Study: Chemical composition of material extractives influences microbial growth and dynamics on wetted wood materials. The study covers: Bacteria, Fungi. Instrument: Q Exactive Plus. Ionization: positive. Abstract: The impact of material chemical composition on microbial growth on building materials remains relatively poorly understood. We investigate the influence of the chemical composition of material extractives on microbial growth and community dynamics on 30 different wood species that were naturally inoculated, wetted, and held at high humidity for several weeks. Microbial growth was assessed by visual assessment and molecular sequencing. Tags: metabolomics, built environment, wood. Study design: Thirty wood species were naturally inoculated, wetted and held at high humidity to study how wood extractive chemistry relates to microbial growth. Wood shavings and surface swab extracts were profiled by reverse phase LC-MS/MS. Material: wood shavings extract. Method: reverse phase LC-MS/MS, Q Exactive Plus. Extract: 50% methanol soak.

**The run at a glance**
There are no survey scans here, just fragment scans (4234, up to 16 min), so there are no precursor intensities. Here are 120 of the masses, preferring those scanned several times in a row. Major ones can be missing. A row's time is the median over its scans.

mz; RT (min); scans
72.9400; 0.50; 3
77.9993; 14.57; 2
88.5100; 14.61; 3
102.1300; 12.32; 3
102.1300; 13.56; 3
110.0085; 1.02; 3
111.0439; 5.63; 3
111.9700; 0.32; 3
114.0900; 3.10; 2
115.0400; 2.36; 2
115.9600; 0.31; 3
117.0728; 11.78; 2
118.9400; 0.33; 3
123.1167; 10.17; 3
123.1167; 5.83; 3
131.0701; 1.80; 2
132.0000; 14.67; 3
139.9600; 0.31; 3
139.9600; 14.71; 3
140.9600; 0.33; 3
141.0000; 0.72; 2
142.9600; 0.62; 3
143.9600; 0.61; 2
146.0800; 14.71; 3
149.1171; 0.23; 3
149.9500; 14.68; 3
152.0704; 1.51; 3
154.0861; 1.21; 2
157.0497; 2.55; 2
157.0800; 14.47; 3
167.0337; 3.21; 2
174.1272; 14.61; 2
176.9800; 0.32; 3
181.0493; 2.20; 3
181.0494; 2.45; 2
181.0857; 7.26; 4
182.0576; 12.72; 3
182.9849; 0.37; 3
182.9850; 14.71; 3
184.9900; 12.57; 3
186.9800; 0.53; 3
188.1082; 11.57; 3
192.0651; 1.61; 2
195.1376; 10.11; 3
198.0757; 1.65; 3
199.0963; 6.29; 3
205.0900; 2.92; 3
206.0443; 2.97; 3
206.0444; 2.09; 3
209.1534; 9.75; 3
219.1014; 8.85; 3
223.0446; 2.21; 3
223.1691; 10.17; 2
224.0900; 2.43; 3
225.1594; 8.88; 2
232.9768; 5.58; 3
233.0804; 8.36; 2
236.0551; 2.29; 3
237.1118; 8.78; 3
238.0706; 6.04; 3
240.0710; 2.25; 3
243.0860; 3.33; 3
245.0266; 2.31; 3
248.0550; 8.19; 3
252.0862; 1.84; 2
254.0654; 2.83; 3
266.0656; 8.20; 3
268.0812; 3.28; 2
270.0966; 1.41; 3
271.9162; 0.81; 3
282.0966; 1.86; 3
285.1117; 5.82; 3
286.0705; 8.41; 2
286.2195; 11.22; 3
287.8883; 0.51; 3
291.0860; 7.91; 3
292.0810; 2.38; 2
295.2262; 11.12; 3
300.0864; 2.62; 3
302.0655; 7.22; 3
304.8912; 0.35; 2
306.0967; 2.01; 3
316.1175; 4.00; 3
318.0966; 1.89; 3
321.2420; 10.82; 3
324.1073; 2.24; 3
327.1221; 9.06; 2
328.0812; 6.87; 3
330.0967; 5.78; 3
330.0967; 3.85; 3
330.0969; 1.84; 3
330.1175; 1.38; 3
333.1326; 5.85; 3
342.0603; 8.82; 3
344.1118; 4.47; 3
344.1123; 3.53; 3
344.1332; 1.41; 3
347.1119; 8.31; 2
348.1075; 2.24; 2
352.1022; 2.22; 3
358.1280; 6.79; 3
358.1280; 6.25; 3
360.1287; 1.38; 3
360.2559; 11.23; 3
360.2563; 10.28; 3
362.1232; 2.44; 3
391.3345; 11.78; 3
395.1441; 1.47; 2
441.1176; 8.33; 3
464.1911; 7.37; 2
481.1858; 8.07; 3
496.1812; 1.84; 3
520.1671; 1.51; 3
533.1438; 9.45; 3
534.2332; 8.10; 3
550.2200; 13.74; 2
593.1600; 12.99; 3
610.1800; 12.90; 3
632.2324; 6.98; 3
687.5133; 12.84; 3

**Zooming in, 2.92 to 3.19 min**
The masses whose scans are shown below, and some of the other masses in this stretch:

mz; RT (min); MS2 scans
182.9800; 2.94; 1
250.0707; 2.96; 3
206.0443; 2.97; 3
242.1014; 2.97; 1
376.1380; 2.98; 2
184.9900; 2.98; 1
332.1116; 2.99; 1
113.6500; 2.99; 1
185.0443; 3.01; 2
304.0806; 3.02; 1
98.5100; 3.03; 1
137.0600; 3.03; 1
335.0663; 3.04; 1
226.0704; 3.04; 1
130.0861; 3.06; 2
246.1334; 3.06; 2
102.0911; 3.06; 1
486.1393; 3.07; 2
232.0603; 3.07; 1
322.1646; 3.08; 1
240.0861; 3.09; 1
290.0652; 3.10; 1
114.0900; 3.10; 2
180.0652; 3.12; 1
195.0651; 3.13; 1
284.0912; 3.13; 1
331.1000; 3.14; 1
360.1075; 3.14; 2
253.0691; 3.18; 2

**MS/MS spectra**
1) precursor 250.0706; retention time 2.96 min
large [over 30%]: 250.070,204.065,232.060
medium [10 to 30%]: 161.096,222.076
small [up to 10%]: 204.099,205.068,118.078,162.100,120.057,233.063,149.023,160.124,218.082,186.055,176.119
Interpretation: Likely formula C12H11NO5 ([M+H]+, ion C12H12NO5+). (p = 0.87).
Peak assignments: 250.070: precursor; 232.060: C12H10NO4+; 222.076: C11H12NO4+; 204.065: C11H10NO3+

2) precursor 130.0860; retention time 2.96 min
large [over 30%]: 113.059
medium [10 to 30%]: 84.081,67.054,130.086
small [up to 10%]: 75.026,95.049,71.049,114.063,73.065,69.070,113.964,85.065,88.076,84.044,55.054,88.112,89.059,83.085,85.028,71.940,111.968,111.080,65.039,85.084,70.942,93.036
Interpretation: Likely formula C6H11NO2 ([M+H]+, ion C6H12NO2+). (p = 0.78).
Peak assignments: 130.086: precursor; 113.059: C6H9O2+; 95.049: C6H7O+; 84.081: C5H10N+; 73.065: C4H9O+; 71.049: C4H7O+; 69.070: C5H9+; 67.054: C5H7+

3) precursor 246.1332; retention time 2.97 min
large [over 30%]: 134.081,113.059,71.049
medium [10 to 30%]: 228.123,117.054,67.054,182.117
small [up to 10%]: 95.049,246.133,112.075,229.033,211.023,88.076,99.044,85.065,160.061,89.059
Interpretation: Likely formula C11H19NO5 ([M+H]+, ion C11H20NO5+). (p = 0.97).
Possible structures for C11H19NO5 [M+H]+ (probability): 16% CC(=CC(=O)NCCCC(O)C(=O)O)CCO (in silico); 84% other
Peak assignments: 246.133: precursor; 228.123: C11H18NO4+; 182.117: C10H16NO2+; 134.081: C5H12NO3+; 117.054: C5H9O3+; 113.059: C6H9O2+; 112.075: C6H10NO+; 95.049: C6H7O+; 71.049: C4H7O+; 67.054: C5H7+

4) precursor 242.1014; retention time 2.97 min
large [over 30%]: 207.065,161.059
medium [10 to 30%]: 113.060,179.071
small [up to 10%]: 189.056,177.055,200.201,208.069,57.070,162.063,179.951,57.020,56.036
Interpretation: Likely formula C11H12O5 ([M+NH4]+, ion C11H16NO5+). (p = 0.96).
Possible structures for C11H12O5 [M+NH4]+ (probability): 13% 5-(3,4-dihydroxyphenyl)-4-oxopentanoic acid, O=C(O)CCC(=O)Cc1ccc(O)c(O)c1; 4% O=C1CCC(Cc2cc(O)c(O)c(O)c2)O1; 83% other
Peak assignments: 207.065: C11H11O4+; 179.071: C10H11O3+; 177.055: C10H9O3+; 161.059: C10H9O2+; 113.060: C6H9O2+; 57.070: C4H9+

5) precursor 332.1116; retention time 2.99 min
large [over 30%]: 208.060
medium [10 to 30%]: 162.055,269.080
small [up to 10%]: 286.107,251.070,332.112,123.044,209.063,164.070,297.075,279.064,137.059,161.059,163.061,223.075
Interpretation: Likely formula C17H17NO6 ([M+H]+, ion C17H18NO6+). (p = 0.99). Class: Isoquinolines and derivatives.
Possible structures for C17H17NO6 [M+H]+ (probability): 16% O=C(O)C1(Cc2ccc(O)c(O)c2)NCCc2cc(O)c(O)cc21; 16% O=C(O)C1Cc2cc(O)c(O)cc2C(Cc2ccc(O)c(O)c2)N1 (in silico); 68% other
Peak assignments: 332.112: precursor; 286.107: C16H16NO4+; 269.080: C16H13O4+; 251.070: C16H11O3+; 208.060: C10H10NO4+; 162.055: C9H8NO2+; 123.044: C7H7O2+

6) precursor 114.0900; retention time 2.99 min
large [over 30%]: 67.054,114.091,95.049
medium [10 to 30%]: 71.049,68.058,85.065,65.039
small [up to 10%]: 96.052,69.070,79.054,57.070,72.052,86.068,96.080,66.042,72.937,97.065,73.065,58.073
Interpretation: Composition C6H12NO+; not identified further. (p = 0.92).
Peak assignments: 114.091: precursor; 85.065: C5H9O+; 79.054: C6H7+; 71.049: C4H7O+; 69.070: C5H9+; 67.054: C5H7+; 65.039: C5H5+; 57.070: C4H9+

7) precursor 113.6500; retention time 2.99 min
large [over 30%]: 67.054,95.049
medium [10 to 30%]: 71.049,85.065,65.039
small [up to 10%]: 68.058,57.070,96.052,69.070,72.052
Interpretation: Not annotated.

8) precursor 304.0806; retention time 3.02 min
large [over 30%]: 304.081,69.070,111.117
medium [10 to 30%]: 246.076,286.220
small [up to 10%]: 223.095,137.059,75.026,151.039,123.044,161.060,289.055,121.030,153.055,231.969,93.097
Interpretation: Small ions: 153.055 C8H9O3+, 69.070 C5H9+.

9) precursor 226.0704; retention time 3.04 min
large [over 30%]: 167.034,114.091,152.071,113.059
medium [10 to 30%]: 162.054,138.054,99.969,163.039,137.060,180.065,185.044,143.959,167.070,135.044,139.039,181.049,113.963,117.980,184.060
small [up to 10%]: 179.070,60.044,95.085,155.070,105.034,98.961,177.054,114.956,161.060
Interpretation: Likely formula C10H11NO5 ([M+H]+, ion C10H12NO5+). (p = 0.98).
Peak assignments: 185.044: C8H9O5+; 184.060: C8H10NO4+; 181.049: C9H9O4+; 180.065: C9H10NO3+; 167.070: C9H11O3+; 167.034: C8H7O4+; 163.039: C9H7O3+; 155.070: C8H11O3+; 152.071: C8H10NO2+; 139.039: C7H7O3+; 138.054: C7H8NO2+; 137.060: C8H9O2+; 135.044: C8H7O2+; 113.059: C6H9O2+; 105.034: C7H5O+; 95.085: C7H11+; 60.044: C2H6NO+

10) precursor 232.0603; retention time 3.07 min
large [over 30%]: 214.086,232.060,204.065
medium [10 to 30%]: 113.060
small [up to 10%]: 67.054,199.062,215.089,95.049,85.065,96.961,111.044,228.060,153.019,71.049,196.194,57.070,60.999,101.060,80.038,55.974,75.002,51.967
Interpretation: Precursor loses CO to 204.065. Small ions: 67.054 C5H7+.

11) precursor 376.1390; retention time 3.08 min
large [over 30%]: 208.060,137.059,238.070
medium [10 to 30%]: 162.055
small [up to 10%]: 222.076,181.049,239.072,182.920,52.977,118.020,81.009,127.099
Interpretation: Composition C19H22NO7+; not identified further. (p = 0.99).
Peak assignments: 238.070: C11H12NO5+; 222.076: C11H12NO4+; 208.060: C10H10NO4+; 181.049: C9H9O4+; 162.055: C9H8NO2+; 137.059: C8H9O2+

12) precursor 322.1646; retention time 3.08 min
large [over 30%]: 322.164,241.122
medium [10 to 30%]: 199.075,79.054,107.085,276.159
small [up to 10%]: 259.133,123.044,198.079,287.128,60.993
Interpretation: Composition C17H24NO5+; not identified further. (p = 0.92).
Peak assignments: 322.164: precursor; 287.128: C17H19O4+; 276.159: C16H22NO3+; 259.133: C16H19O3+; 241.122: C16H17O2+; 123.044: C7H7O2+; 107.085: C8H11+; 79.054: C6H7+

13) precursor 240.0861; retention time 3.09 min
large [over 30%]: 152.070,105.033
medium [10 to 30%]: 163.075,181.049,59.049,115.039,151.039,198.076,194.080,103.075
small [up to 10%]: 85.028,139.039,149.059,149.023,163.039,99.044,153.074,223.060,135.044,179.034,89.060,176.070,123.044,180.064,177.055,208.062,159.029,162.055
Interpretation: Ion C11H14NO5+; neutral C11H13NO5, RDBE 6; structure open.
Peak assignments: 223.060: C11H11O5+; 198.076: C9H12NO4+; 194.080: C10H12NO3+; 181.049: C9H9O4+; 179.034: C9H7O4+; 163.075: C10H11O2+; 163.039: C9H7O3+; 152.070: C8H10NO2+; 151.039: C8H7O3+; 149.059: C9H9O2+; 149.023: C8H5O3+; 139.039: C7H7O3+; 135.044: C8H7O2+; 115.039: C5H7O3+; 105.033: C7H5O+; 103.075: C5H11O2+; 99.044: C5H7O2+; 85.028: C4H5O2+; 59.049: C3H7O+

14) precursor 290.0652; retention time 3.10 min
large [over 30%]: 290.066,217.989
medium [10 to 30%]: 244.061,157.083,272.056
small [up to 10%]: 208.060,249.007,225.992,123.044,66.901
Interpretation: Ion formula probably C14H12NO6+.

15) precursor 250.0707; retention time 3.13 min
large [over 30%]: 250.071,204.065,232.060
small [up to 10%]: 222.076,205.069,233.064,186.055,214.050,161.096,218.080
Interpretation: Likely formula C12H11NO5 ([M+H]+, ion C12H12NO5+). (p = 0.85).
Peak assignments: 250.071: precursor; 232.060: C12H10NO4+; 222.076: C11H12NO4+; 204.065: C11H10NO3+; 186.055: C11H8NO2+

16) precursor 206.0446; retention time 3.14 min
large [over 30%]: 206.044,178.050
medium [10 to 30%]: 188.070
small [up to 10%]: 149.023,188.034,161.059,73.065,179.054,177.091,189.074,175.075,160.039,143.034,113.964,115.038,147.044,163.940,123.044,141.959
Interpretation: Likely formula C10H7NO4 ([M+H]+, ion C10H8NO4+). (p = 0.98).
Peak assignments: 206.044: precursor; 188.034: C10H6NO3+; 178.050: C9H8NO3+; 149.023: C8H5O3+

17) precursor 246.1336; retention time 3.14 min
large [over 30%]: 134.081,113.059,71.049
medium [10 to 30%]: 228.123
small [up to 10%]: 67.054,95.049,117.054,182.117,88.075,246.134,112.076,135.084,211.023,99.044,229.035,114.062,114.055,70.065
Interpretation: Likely formula C11H19NO5 ([M+H]+, ion C11H20NO5+). (p = 0.97).
Possible structures for C11H19NO5 [M+H]+ (probability): 16% CC(=CC(=O)NCCCC(O)C(=O)O)CCO (in silico); 84% other
Peak assignments: 246.134: precursor; 228.123: C11H18NO4+; 182.117: C10H16NO2+; 134.081: C5H12NO3+; 117.054: C5H9O3+; 113.059: C6H9O2+; 95.049: C6H7O+; 88.075: C4H10NO+; 71.049: C4H7O+; 67.054: C5H7+

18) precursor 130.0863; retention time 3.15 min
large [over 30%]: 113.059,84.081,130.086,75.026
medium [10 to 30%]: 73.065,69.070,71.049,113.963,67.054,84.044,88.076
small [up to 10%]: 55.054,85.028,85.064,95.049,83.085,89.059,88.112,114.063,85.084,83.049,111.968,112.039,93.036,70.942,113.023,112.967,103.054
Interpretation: Likely formula C6H11NO2 ([M+H]+, ion C6H12NO2+). (p = 0.78).
Peak assignments: 130.086: precursor; 113.059: C6H9O2+; 95.049: C6H7O+; 89.059: C4H9O2+; 88.076: C4H10NO+; 85.064: C5H9O+; 85.028: C4H5O2+; 84.081: C5H10N+; 84.044: C4H6NO+; 83.049: C5H7O+; 73.065: C4H9O+; 71.049: C4H7O+; 69.070: C5H9+; 67.054: C5H7+; 55.054: C4H7+

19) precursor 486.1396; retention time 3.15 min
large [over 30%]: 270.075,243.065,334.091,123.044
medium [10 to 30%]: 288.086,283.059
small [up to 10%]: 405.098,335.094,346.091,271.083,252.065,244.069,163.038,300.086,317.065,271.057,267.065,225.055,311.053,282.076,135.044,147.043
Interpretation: Likely formula C24H23NO10 ([M+H]+, ion C24H24NO10+). (p = 0.87).
Peak assignments: 405.098: C23H17O7+; 346.091: C17H16NO7+; 334.091: C16H16NO7+; 288.086: C15H14NO5+; 283.059: C16H11O5+; 270.075: C15H12NO4+; 252.065: C15H10NO3+; 243.065: C14H11O4+; 123.044: C7H7O2+

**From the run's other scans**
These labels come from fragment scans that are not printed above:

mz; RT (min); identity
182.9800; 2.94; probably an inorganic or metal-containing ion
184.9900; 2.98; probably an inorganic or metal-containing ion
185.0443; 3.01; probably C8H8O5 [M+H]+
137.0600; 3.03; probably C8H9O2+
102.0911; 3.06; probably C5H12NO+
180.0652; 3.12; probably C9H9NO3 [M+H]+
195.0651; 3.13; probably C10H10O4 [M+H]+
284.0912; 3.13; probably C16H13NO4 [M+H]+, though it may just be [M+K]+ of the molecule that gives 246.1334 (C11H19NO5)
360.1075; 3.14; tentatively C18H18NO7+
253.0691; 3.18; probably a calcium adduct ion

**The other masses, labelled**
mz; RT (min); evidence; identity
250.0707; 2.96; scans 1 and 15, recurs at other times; probably C12H11NO5 [M+H]+ (perhaps background, or a peak's tail)
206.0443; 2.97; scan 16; probably C10H7NO4 [M+H]+
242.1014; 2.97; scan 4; probably C11H12O5 [M+NH4]+
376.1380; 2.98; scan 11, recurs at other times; C19H22NO7+ (perhaps background, or a peak's tail)
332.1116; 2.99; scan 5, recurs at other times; probably C17H17NO6 [M+H]+ (perhaps background, or a peak's tail)
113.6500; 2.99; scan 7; unlabelled
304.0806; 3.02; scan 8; unlabelled
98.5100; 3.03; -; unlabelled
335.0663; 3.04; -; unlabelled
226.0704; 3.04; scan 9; probably C10H11NO5 [M+H]+
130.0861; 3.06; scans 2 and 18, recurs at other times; probably C6H11NO2 [M+H]+ (perhaps background, or a peak's tail)
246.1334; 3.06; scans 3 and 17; probably C11H19NO5 [M+H]+
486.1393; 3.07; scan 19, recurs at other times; probably C24H23NO10 [M+H]+ (perhaps background, or a peak's tail)
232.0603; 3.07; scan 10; unlabelled
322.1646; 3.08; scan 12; C17H24NO5+
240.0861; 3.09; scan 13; C11H14NO5+
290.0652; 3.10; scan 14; tentatively C14H12NO6+
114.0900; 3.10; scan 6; C6H12NO+
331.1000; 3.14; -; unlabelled